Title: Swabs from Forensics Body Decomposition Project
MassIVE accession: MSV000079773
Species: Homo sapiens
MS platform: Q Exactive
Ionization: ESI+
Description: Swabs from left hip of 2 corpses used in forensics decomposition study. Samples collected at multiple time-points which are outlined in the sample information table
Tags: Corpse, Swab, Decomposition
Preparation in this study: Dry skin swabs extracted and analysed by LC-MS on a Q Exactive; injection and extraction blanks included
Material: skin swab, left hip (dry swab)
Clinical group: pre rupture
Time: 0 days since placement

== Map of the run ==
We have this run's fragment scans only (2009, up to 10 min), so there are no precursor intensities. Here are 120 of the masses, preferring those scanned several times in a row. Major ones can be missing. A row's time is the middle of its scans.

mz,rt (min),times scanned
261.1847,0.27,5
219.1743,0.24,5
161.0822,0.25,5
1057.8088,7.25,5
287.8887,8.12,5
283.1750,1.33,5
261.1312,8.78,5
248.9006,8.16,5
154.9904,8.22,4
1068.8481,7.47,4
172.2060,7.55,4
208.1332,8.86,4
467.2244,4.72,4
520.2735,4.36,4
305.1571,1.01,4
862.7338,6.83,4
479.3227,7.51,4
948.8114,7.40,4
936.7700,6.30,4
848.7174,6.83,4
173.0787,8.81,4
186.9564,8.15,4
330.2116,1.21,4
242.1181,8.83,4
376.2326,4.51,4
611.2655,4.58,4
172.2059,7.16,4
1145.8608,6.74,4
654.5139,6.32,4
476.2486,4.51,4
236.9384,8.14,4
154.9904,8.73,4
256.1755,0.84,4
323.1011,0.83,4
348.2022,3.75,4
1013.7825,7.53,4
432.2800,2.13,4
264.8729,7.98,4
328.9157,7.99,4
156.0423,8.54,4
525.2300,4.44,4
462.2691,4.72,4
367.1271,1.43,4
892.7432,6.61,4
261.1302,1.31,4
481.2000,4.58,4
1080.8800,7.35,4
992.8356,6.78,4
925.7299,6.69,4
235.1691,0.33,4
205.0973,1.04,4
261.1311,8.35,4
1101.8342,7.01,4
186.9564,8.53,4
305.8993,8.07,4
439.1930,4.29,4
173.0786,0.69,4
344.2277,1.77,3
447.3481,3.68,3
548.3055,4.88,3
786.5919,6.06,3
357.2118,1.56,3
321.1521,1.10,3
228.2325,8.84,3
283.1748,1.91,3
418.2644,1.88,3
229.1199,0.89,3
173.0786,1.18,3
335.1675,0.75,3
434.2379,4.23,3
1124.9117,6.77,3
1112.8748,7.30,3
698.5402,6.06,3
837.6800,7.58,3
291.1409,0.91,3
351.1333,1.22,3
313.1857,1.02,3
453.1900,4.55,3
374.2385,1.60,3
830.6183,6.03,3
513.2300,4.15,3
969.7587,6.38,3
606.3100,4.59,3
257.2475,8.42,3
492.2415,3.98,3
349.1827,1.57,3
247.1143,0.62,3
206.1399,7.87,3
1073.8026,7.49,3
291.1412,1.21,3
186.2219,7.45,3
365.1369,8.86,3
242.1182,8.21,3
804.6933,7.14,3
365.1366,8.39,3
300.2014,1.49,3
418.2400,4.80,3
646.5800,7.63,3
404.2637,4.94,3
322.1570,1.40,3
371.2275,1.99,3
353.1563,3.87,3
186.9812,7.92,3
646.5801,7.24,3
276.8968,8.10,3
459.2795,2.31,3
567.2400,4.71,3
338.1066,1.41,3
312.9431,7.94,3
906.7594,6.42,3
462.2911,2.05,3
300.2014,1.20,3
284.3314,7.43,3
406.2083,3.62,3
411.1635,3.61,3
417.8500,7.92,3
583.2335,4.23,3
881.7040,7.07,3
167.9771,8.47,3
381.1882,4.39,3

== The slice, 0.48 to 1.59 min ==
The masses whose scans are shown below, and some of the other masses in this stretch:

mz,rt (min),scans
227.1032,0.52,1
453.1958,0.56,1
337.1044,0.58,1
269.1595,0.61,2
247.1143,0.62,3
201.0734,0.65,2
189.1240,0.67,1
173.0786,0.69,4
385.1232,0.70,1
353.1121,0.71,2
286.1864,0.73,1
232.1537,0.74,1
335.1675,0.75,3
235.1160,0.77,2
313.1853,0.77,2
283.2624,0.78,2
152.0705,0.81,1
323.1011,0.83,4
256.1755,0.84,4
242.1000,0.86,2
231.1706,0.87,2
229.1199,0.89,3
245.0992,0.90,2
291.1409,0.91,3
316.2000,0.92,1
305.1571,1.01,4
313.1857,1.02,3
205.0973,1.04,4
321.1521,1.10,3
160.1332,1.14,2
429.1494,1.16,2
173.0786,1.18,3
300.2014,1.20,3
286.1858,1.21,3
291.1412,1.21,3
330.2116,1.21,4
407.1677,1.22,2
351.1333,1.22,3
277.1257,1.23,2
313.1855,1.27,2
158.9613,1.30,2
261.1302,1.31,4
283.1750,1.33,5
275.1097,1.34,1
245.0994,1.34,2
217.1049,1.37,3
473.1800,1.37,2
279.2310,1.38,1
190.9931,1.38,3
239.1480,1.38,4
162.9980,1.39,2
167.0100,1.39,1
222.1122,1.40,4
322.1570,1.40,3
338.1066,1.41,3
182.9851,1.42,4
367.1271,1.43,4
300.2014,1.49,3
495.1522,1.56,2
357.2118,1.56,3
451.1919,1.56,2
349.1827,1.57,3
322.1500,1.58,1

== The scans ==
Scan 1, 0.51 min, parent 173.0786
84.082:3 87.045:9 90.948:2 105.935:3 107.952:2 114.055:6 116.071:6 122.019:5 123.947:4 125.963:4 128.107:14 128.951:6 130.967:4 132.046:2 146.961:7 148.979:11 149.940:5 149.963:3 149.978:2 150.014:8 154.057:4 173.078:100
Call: The ion at 87.045 would be the monomer if this is a proton-bound dimer. Low-mass fragments fit 116.071 C5H10NO2+, 114.055 C5H8NO2+.

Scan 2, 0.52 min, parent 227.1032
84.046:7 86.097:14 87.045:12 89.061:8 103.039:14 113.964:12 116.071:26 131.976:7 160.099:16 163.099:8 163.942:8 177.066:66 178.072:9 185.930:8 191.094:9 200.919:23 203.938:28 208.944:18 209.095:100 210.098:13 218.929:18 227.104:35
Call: Ion formula C10H15N2O4+; adduct and structure open. A better scan would help confirm this.

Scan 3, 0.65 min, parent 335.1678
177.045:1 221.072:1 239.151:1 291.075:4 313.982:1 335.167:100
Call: Ion formula C13H28NaO8+; adduct and structure open. This ion alone may not settle the call.

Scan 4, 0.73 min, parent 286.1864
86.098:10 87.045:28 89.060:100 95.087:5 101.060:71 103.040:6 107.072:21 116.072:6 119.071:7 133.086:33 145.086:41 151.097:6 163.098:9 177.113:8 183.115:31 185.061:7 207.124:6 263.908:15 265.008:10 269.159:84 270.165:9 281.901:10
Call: Tentative composition C11H28NO7+. This ion alone may not settle the call.
Assigned peaks:
- 151.097 = C6H15O4+ (loss of C5H13NO3)
- 145.086 = C7H13O3+
- 119.071 = C5H11O3+
- 103.040 = C4H7O3+
- 101.060 = C5H9O2+
- 95.087 = C7H11+
- 89.060 = C4H9O2+

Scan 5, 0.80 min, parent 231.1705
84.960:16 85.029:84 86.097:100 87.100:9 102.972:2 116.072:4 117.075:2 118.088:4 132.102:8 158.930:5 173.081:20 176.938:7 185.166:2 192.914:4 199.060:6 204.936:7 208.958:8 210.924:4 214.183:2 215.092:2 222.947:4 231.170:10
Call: Ion C11H23N2O3+, likely [M+H]+ of C11H22N2O3; structure open.
Assigned peaks:
- 231.170 = C11H23N2O3+ precursor
- 132.102 = C6H14NO2+ (loss of C5H9NO)
- 86.097 = C5H12N+ (loss of C6H11NO3)
- 85.029 = C4H5O2+ (loss of C7H18N2O)

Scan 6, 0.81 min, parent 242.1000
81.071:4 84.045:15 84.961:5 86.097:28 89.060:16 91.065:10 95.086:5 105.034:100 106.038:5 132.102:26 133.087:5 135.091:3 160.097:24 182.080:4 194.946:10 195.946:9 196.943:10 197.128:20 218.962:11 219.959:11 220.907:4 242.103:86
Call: Tentative composition C11H16NO5+.
Assigned peaks:
- 242.103 = C11H16NO5+ precursor
- 160.097 = C7H14NO3+ (loss of C4H2O2)
- 105.034 = C7H5O+ (loss of C4H11NO4)
- 95.086 = C7H11+ (loss of C4H5NO5)
- 89.060 = C4H9O2+ (loss of C7H7NO3)
- 86.097 = C5H12N+ (loss of C6H4O5)
- 84.045 = C4H6NO+ (loss of C7H10O4)

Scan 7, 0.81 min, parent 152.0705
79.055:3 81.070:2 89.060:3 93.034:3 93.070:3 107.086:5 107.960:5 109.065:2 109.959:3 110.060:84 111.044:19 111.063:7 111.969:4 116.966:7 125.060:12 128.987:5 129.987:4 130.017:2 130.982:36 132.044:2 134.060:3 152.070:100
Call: Ion C8H10NO2+, likely [M+H]+ of C8H9NO2; structure open.
Structure candidates for C8H9NO2 [M+H]+, most likely first:
- Acetaminophen, CC(=O)Nc1ccc(O)cc1, p=0.25
- N-[(E)-2-(furan-3-yl)ethenyl]acetamide, CC(=O)NC=Cc1ccoc1, p=0.11
- 3-Acetamidophenol, CC(=O)Nc1cccc(O)c1, p=0.10
- none of these, p=0.54
Assigned peaks:
- 152.070 = C8H10NO2+ precursor
- 125.060 = C7H9O2+ (loss of HCN)
- 111.044 = C6H7O2+ (loss of C2H3N)
- 110.060 = C6H8NO+ (loss of C2H2O)

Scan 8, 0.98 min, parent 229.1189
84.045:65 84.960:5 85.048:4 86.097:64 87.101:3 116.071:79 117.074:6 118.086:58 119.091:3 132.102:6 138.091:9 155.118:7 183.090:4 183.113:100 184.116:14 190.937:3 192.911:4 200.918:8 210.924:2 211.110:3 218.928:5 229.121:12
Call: C10H16N2O4, [M+H]+: Pyroglutamylvaline or an isomer (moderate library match). CC(C)C(NC(=O)C1CCC(=O)N1)C(=O)O.
Assigned peaks:
- 229.121 = C10H17N2O4+ precursor
- 183.113 = C9H15N2O2+ (loss of CH2O2)
- 155.118 = C8H15N2O+ (loss of C2H2O3)
- 138.091 = C8H12NO+ (loss of C2H5NO3)
- 118.086 = C5H12NO2+ (loss of C5H5NO2)
- 116.071 = C5H10NO2+ (loss of C5H7NO2)
- 86.097 = C5H12N+ (loss of C5H5NO4)
- 84.045 = C4H6NO+ (loss of C6H11NO3)

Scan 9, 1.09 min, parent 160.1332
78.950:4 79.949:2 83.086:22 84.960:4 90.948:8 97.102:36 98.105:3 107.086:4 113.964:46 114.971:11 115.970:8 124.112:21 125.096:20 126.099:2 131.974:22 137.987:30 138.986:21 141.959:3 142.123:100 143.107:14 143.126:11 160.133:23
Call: Ion formula C8H18NO2+; adduct and structure open.
Assigned peaks:
- 160.133 = C8H18NO2+ precursor
- 143.107 = C8H15O2+ (loss of NH3)
- 142.123 = C8H16NO+ (loss of H2O)
- 125.096 = C8H13O+ (loss of H2O + NH3)
- 124.112 = C8H14N+ (loss of 2 H2O)
- 97.102 = C7H13+ (loss of CH5NO2)
- 83.086 = C6H11+ (loss of C2H7NO2)

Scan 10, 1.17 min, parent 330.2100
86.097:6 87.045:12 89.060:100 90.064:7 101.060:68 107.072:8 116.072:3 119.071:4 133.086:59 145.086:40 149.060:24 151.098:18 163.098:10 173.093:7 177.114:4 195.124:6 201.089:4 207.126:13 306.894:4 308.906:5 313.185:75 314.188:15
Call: Ion C13H32NO8+, likely [M+NH4]+ of C13H28O8; structure open. Likely class: Glycerolipids.
Structure candidates for C13H28O8 [M+NH4]+, most likely first:
- OCCOCCOCCOCC(O)COCCOCCO (in silico), p=0.07
- OCCOCCOCCOCCOCC(O)COCCO (in silico), p=0.04
- pentaerythritol ethoxylate (3/4 EO/OH), OCCOCC(COCCO)(COCCO)COCCO, p=0.03
- none of these, p=0.86
Assigned peaks:
- 313.185 = C13H29O8+ (loss of NH3)
- 149.060 = C9H9O2+
- 145.086 = C7H13O3+
- 101.060 = C5H9O2+
- 89.060 = C4H9O2+

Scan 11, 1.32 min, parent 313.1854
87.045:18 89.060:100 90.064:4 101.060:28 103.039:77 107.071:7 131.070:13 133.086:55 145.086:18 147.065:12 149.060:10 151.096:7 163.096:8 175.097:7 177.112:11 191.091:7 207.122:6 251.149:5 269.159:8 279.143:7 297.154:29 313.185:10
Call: Comes out with scan 10, and together they fit one molecule, C13H28O8, as [M+NH4]+ there and [M+H]+ here. So this ion is probably C13H29O8+.
Assigned peaks:
- 313.185 = C13H29O8+ precursor
- 297.154 = C12H25O8+ (loss of CH4)
- 279.143 = C12H23O7+
- 269.159 = C11H25O7+ (loss of C2H4O)
- 251.149 = C11H23O6+ (loss of C2H6O2)
- 207.122 = C9H19O5+ (loss of C4H10O3)
- 163.096 = C7H15O4+ (loss of C6H14O4)
- 151.096 = C6H15O4+ (loss of C7H14O4)
- 149.060 = C9H9O2+
- 147.065 = C6H11O4+
- 145.086 = C7H13O3+
- 131.070 = C6H11O3+
- 107.071 = C4H11O3+
- 103.039 = C4H7O3+
- 101.060 = C5H9O2+
- 89.060 = C4H9O2+
- 87.045 = C4H7O2+

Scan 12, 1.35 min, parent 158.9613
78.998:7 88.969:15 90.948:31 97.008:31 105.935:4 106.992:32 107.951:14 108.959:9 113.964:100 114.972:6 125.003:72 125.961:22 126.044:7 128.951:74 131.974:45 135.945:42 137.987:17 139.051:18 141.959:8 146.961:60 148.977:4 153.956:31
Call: Likely salt cluster ion.

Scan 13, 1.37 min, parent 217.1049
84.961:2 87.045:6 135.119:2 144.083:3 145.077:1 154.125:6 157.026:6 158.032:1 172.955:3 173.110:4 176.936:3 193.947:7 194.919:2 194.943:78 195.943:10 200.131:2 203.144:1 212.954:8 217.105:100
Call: Likely inorganic or metal-containing ion.

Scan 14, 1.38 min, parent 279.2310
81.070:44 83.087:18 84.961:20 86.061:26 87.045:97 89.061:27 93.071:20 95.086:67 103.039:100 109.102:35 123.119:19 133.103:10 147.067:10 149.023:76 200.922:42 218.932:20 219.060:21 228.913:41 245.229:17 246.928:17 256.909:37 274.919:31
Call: Tentative composition C18H31O2+. Some main peaks are unassigned, so the spectrum may be mixed.

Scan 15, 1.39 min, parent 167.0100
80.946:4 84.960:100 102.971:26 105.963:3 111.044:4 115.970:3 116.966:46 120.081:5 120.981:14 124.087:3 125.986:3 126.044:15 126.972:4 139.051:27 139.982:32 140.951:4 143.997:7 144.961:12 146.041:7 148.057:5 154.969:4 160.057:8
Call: Likely inorganic or metal-containing ion.

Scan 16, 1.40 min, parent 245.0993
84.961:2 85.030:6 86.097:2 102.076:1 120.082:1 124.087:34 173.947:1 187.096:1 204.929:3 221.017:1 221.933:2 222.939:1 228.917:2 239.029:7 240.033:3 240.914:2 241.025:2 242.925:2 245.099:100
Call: Low-mass fragments fit 124.087 C6H10N3+.

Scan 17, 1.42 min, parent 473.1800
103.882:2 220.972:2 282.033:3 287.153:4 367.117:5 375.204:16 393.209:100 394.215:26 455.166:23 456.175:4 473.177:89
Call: Precursor loses H3PO4 to 375.204.

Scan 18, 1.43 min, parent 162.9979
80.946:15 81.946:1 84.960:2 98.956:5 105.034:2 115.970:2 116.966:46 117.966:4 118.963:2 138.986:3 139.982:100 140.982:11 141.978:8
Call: Likely inorganic or metal-containing ion.

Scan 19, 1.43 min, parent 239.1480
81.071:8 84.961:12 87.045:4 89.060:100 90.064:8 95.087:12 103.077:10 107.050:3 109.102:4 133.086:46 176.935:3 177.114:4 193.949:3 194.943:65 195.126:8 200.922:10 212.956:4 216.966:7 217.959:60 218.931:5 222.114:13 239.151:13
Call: Likely pentaethylene glycol, OCCOCCOCCOCCOCCO or a close isomer (C10H22O6, [M+H]+).

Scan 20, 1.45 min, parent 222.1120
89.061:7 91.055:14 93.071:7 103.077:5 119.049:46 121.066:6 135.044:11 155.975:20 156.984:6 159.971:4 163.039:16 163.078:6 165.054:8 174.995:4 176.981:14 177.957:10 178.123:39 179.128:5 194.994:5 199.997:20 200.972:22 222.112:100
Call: Ion formula C12H16NO3+; adduct and structure open.
Assigned peaks:
- 222.112 = C12H16NO3+ precursor
- 178.123 = C11H16NO+ (loss of CO2)
- 165.054 = C9H9O3+ (loss of C3H7N)
- 163.039 = C9H7O3+ (loss of C3H9N)
- 135.044 = C8H7O2+ (loss of C4H9NO)
- 119.049 = C8H7O+ (loss of C4H9NO2)
- 91.055 = C7H7+ (loss of C5H9NO3)

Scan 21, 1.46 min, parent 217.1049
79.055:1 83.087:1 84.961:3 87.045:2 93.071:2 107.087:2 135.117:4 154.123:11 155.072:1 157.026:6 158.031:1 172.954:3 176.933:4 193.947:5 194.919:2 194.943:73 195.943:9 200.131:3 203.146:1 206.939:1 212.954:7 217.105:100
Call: Likely inorganic or metal-containing ion.

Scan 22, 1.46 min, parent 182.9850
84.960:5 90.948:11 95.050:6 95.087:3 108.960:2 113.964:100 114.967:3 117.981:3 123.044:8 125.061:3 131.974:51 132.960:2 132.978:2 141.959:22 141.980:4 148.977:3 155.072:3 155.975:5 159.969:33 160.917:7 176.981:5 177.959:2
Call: Likely inorganic or metal-containing ion.

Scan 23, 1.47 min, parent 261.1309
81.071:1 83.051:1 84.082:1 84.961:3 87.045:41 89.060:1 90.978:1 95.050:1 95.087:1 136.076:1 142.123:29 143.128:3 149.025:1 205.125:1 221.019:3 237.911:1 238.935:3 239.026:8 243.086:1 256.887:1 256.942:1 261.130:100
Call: Ion C10H22NaO6+, likely [M+Na]+ of C10H22O6; structure open. This ion alone may not settle the call.
Assigned peaks:
- 261.130 = C10H22NaO6+ precursor
- 87.045 = C4H7O2+

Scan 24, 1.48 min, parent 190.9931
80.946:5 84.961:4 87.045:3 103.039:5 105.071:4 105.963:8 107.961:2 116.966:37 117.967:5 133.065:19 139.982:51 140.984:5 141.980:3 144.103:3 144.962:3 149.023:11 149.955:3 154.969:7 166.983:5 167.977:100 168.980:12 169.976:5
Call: Likely inorganic or metal-containing ion.

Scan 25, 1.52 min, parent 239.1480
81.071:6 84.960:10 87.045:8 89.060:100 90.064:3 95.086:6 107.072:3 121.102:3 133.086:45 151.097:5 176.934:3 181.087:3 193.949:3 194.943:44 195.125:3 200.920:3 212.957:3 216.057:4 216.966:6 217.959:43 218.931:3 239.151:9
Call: Likely pentaethylene glycol, OCCOCCOCCOCCOCCO or a close isomer (C10H22O6, [M+H]+).
Structure candidates for C10H22O6 [M+H]+, most likely first:
- pentaethylene glycol, OCCOCCOCCOCCOCCO, p=0.37
- none of these, p=0.63
Assigned peaks:
- 239.151 = C10H23O6+ precursor
- 151.097 = C6H15O4+ (loss of C4H8O2)
- 95.086 = C7H11+
- 89.060 = C4H9O2+ (loss of C6H14O4)
- 81.071 = C6H9+

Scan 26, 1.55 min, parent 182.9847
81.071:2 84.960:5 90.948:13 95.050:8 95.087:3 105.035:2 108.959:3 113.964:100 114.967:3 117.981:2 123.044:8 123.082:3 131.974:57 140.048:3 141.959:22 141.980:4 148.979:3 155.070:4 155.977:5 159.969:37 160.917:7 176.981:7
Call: Likely inorganic or metal-containing ion.

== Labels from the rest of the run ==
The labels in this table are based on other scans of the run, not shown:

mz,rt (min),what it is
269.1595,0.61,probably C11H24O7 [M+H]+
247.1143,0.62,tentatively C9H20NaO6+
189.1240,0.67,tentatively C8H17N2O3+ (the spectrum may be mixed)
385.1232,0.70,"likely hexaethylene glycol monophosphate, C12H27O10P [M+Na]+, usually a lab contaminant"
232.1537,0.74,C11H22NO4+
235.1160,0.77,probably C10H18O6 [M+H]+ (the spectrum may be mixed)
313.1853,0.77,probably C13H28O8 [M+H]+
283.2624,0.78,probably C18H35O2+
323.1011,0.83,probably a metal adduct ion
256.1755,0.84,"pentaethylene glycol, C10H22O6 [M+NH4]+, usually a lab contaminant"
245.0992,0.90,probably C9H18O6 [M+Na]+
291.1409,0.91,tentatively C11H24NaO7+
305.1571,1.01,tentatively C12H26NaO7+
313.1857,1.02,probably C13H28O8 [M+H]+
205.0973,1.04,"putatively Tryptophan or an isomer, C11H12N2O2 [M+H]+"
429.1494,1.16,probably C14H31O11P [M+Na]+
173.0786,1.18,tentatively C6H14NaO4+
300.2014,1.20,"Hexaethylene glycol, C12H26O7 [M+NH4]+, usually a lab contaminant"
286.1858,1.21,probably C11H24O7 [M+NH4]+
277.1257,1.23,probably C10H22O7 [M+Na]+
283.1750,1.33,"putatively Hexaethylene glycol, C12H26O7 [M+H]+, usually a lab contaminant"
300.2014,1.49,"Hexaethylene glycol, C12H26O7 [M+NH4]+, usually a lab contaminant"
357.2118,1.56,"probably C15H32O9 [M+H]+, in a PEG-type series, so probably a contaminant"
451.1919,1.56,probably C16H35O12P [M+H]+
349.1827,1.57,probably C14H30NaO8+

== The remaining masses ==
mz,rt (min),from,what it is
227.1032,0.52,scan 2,probably C10H15N2O4+
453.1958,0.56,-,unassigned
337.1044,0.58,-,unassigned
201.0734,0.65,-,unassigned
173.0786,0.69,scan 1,unassigned
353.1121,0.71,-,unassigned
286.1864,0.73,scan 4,tentatively C11H28NO7+
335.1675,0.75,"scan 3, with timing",probably [M+Na]+ of the molecule that gives 313.1853 (C13H28O8)
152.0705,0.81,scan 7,probably C8H9NO2 [M+H]+
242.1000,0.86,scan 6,tentatively C11H16NO5+
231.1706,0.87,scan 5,probably C11H22N2O3 [M+H]+
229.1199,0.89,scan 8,"tentatively Pyroglutamylvaline or an isomer, C10H16N2O4 [M+H]+"
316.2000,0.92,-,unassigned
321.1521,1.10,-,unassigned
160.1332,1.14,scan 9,C8H18NO2+
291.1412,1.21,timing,probably [M+Na]+ of the molecule that gives 286.1858 (C11H24O7)
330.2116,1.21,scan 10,probably C13H28O8 [M+NH4]+
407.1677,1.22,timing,probably [M+H]+ of the molecule that gives 429.1494 (C14H31O11P)
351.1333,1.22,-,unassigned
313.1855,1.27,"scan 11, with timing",probably [M+H]+ of the molecule that gives 330.2116 (C13H28O8)
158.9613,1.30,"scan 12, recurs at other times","probably a salt cluster ion (perhaps background, or a peak's tail)"
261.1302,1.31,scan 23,probably C10H22O6 [M+Na]+
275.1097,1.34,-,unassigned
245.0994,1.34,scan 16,unassigned
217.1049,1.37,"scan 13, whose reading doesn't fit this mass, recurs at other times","unassigned (perhaps background, or a peak's tail)"
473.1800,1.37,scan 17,unassigned
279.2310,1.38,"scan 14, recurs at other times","tentatively C18H31O2+ (the spectrum may be mixed) (perhaps background, or a peak's tail)"
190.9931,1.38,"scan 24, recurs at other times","probably an inorganic or metal-containing ion (perhaps background, or a peak's tail)"
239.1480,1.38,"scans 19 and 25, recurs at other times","likely pentaethylene glycol or an isomer, C10H22O6 [M+H]+, usually a lab contaminant (perhaps background, or a peak's tail)"
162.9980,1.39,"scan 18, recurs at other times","probably an inorganic or metal-containing ion (perhaps background, or a peak's tail)"
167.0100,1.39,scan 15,probably an inorganic or metal-containing ion
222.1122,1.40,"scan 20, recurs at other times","C12H16NO3+ (perhaps background, or a peak's tail)"
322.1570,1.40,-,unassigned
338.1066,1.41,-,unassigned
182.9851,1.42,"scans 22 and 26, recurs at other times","probably an inorganic or metal-containing ion (perhaps background, or a peak's tail)"
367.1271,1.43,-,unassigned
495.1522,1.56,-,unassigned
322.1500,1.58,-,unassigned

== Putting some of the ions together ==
- At 0.77 min, 2 masses probably come from one molecule, C13H28O8: 313.1853 [M+H]+ and 335.1675 [M+Na]+.
- At 1.16 min, 2 masses probably come from one molecule, C14H31O11P: 429.1494 [M+Na]+ and 407.1677 [M+H]+.
- At 1.21 min, 2 masses probably come from one molecule, C11H24O7: 286.1858 [M+NH4]+ and 291.1412 [M+Na]+.
- At 1.21 min, 2 masses probably come from one molecule, C13H28O8: 330.2116 [M+NH4]+ and 313.1855 [M+H]+.